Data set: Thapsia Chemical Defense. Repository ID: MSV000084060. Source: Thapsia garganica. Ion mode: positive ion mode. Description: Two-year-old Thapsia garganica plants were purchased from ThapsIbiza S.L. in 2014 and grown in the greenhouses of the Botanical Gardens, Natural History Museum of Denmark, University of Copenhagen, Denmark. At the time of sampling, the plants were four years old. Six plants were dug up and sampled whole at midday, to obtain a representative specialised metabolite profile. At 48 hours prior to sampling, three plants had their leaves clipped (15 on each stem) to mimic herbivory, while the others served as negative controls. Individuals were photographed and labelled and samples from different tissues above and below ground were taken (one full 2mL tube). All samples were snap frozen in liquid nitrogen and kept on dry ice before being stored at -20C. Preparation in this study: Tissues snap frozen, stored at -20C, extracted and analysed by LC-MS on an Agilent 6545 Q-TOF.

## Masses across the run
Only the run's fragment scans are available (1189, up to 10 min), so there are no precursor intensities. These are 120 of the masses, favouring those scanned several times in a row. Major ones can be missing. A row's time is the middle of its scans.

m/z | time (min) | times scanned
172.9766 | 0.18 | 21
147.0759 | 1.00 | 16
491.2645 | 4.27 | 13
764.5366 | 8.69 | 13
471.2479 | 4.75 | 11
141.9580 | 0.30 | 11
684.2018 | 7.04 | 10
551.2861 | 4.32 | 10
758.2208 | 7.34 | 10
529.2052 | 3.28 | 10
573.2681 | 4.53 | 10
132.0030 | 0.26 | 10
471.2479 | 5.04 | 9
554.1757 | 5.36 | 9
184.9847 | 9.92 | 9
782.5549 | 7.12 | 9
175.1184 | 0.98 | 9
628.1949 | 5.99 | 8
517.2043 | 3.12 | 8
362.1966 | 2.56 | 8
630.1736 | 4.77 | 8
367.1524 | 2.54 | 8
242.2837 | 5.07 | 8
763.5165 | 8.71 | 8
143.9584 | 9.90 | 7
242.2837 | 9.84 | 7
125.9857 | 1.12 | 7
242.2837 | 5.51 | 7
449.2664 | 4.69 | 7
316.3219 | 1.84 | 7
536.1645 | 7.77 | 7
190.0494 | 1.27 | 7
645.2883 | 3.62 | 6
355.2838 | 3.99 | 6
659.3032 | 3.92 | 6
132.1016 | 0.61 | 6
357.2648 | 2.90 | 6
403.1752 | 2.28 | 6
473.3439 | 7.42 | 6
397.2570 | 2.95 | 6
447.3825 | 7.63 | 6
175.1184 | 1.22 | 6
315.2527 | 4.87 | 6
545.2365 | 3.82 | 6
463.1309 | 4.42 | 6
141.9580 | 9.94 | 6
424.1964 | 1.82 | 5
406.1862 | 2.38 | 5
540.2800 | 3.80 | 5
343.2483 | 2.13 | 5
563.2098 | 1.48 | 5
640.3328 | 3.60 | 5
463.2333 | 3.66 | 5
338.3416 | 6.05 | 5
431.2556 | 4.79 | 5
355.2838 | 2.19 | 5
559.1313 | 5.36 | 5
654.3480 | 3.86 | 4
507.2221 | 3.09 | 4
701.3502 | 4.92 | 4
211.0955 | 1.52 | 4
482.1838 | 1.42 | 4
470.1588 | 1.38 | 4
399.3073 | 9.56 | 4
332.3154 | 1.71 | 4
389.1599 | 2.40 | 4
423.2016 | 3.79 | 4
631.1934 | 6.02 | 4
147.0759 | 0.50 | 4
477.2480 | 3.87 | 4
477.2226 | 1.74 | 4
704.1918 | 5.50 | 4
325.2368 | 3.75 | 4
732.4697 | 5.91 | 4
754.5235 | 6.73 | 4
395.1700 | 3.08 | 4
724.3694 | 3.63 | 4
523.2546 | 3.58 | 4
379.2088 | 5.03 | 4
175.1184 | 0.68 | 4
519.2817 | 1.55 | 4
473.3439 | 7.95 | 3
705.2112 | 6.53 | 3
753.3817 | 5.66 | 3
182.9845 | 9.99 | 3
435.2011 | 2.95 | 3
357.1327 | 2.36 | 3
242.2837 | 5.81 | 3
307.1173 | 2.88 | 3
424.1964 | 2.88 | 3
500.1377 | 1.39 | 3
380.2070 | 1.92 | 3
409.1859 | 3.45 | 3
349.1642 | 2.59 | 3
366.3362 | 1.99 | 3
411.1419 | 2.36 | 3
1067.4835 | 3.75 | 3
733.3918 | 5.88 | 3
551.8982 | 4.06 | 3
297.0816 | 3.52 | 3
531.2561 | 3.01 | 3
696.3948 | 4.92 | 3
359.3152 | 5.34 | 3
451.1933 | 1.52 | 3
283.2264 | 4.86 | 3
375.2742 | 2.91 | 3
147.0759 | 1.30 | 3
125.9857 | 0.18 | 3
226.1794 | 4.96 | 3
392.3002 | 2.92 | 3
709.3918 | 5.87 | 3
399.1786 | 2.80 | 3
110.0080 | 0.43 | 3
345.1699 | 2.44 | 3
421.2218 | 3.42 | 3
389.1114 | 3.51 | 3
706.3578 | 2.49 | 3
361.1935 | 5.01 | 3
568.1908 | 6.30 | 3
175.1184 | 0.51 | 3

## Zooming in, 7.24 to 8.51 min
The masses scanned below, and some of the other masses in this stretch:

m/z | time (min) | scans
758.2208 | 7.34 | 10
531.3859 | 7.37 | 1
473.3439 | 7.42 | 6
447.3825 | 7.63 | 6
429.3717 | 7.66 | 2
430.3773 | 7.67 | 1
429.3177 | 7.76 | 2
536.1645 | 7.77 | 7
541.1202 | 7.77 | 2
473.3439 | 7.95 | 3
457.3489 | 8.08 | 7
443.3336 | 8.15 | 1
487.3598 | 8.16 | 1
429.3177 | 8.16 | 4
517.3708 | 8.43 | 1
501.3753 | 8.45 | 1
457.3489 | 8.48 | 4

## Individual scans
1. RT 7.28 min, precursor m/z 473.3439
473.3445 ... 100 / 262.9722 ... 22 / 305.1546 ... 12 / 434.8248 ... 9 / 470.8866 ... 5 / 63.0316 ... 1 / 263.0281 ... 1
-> Best ion formula, uncertain: C24H50NaO7+.

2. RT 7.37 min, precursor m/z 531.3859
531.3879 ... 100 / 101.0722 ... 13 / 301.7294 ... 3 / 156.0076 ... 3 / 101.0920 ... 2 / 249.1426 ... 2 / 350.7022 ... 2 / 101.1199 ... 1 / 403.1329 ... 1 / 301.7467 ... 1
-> Best ion formula, uncertain: C27H56NaO8+. Another ion of the same compound would help confirm this.

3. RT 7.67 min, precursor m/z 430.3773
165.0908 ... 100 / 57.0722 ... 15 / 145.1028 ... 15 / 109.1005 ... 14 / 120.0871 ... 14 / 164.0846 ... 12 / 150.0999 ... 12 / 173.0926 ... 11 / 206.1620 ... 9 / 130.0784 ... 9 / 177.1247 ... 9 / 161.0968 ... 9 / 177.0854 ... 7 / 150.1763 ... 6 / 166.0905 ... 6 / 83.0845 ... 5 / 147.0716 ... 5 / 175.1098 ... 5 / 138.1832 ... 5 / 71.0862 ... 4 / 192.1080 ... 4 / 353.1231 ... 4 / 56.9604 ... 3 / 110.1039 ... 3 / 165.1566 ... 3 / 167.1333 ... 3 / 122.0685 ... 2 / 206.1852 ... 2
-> Low-mass fragments fit 109.1005 C8H13+, 83.0845 C6H11+.

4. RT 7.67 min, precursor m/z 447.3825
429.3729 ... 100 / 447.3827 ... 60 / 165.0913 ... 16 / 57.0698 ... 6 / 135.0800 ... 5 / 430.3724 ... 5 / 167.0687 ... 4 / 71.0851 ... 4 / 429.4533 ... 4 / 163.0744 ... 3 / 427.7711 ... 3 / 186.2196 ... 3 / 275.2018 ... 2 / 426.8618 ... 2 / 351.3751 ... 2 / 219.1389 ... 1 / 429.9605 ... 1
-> Losses from the precursor: H2O to 429.3729. Tentatively Tocopherylquinone, CC1=C(C)C(=O)C(CCC(C)(O)CCCC(C)CCCC(C)CCCC(C)C)=C(C)C1=O or a related isomer (C29H50O3, [M+H]+). (p = 0.51). Likely class: Prenol lipids.
Chance of each structure for C29H50O3 [M+H]+: Tocopherylquinone, CC1=C(C)C(=O)C(CCC(C)(O)CCCC(C)CCCC(C)CCCC(C)C)=C(C)C1=O 0.38; Cc1c(O)c(C)c2c(c1CO)OC(C)(CCCC(C)CCCC(C)CCCC(C)C)CC2 0.19; Cc1c(C)c2c(c(C)c1O)CCC(C)(CCCC(C)CCCC(C)CCCC(C)(C)O)O2 0.08; CC1=C(C)C(C)(O)C(=O)C2=C1OC(C)(CCCC(C)CCCC(C)CCCC(C)C)CC2 0.06; CCCCCCCCCCCCCCCCC(C)(O)CCC1=C(C)C(=O)C(C)=C(C)C1=O 0.05; not listed 0.24

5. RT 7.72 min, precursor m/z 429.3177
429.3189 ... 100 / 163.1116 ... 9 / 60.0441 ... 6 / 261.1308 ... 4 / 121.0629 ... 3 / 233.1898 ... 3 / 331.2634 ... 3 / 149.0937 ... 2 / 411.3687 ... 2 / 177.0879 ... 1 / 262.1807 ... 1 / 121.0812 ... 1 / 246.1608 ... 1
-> Ion C22H46NaO6+, likely [M+Na]+ of C22H46O6; structure open. This scan alone may not settle the call. (p = 0.89).
Chance of each structure for C22H46O6 [M+Na]+: Laureth-5, CCCCCCCCCCCCOCCOCCOCCOCCOCCO 0.18; CCCCCCCCCCC(C)OCCOCCOCCOCCOCCO 0.08; CCCCCCCCC(C)CCOCCOCCOCCOCCOCCO 0.04; not listed 0.70

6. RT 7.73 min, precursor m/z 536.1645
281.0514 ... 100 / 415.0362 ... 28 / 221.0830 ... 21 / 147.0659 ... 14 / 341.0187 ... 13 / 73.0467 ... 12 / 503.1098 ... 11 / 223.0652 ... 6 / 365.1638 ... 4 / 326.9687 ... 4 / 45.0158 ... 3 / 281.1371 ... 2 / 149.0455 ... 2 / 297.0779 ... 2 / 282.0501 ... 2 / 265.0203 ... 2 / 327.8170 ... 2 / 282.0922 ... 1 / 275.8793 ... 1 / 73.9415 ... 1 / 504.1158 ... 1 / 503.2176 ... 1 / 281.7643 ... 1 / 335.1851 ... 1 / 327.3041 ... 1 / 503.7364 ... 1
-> Likely siloxane background ion. (p = 0.95)

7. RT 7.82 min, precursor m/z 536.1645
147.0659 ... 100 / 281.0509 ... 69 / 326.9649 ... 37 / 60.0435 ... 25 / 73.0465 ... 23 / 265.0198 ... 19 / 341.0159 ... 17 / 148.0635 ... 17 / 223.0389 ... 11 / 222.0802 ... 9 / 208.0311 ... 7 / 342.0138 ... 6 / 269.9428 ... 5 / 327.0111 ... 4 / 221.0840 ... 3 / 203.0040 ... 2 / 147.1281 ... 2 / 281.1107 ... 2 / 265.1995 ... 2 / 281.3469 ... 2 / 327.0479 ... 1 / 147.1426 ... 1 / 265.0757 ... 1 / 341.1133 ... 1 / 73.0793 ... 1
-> Likely siloxane background ion. (p = 0.95)

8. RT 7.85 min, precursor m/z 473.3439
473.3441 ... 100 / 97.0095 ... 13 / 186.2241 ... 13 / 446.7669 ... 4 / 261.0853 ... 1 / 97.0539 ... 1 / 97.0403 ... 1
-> Best ion formula, uncertain: C24H50NaO7+. This scan alone may not settle the call.

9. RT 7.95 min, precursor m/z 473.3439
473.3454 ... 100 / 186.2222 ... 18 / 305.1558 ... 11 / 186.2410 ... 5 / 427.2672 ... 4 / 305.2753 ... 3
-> Best ion formula, uncertain: C24H50NaO7+. This scan alone may not settle the call.

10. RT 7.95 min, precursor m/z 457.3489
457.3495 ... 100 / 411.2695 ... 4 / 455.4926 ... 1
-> Best ion formula, uncertain: C24H50NaO6+. This scan alone may not settle the call.

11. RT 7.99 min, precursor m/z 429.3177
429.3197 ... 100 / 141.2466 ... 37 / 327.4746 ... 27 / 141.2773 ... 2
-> Best ion formula, uncertain: C22H46NaO6+. This scan alone may not settle the call.

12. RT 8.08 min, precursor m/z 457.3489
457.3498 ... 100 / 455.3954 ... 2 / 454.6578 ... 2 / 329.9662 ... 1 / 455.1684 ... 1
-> Best ion formula, uncertain: C24H50NaO6+. This scan alone may not settle the call.

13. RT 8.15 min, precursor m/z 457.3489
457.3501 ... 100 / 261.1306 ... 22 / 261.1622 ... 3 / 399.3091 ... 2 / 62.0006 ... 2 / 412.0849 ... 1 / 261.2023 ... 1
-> Best ion formula, uncertain: C24H50NaO6+. This scan alone may not settle the call. (p = 0.70).
Chance of each structure for C24H50O6 [M+Na]+: CCCCCCCCCCCCCCOCCOCCOCCOCCOCCO 0.25; not listed 0.75

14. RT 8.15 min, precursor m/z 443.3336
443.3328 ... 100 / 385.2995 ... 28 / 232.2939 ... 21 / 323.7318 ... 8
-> Best ion formula, uncertain: C23H48NaO6+. This scan alone may not settle the call.

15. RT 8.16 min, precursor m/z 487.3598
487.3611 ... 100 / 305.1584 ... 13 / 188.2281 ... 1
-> Best ion formula, uncertain: C25H52NaO7+. This scan alone may not settle the call.

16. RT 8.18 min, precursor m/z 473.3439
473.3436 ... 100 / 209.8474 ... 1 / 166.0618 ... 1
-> Best ion formula, uncertain: C24H50NaO7+. This scan alone may not settle the call.

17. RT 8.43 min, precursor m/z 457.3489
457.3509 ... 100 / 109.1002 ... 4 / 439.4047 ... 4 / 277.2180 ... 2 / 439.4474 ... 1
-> Best ion formula, uncertain: C24H50NaO6+. This scan alone may not settle the call.

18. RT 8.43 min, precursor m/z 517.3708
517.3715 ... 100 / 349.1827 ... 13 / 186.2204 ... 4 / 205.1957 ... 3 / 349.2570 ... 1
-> Best ion formula, uncertain: C26H54NaO8+. (p = 0.60).
Chance of each structure for C26H54O8 [M+Na]+: Dodecylheptaglycol, CCCCCCCCCCCCOCCOCCOCCOCCOCCOCCOCCO 0.11; not listed 0.89

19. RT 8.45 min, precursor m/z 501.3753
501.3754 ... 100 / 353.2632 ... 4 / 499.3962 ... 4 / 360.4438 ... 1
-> Best ion formula, uncertain: C26H54NaO7+. This scan alone may not settle the call.

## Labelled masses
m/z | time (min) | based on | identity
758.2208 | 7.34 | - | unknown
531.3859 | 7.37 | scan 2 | tentatively C27H56NaO8+
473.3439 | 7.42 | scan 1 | tentatively C24H50NaO7+
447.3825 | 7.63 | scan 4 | tentatively Tocopherylquinone or an isomer, C29H50O3 [M+H]+
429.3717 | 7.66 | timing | probably [M+H-H2O]+ of the molecule that gives 447.3825 (tentatively Tocopherylquinone or an isomer)
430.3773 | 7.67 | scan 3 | unknown
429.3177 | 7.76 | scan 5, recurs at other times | probably C22H46O6 [M+Na]+ (perhaps background, or a peak's tail)
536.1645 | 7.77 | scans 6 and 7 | probably a siloxane background ion
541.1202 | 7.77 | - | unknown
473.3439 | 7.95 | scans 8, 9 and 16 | tentatively C24H50NaO7+
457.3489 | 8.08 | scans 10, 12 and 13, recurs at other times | tentatively C24H50NaO6+ (perhaps background, or a peak's tail)
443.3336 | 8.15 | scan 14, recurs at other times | tentatively C23H48NaO6+ (perhaps background, or a peak's tail)
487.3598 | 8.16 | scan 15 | tentatively C25H52NaO7+
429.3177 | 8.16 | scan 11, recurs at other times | tentatively C22H46NaO6+ (perhaps background, or a peak's tail)
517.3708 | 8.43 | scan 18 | tentatively C26H54NaO8+
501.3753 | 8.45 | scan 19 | tentatively C26H54NaO7+
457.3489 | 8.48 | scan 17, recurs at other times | tentatively C24H50NaO6+ (perhaps background, or a peak's tail)

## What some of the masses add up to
- At 7.63 min, 2 masses probably come from one molecule, tentatively Tocopherylquinone or an isomer (C29H50O3): 447.3825 [M+H]+ and 429.3717 [M+H-H2O]+.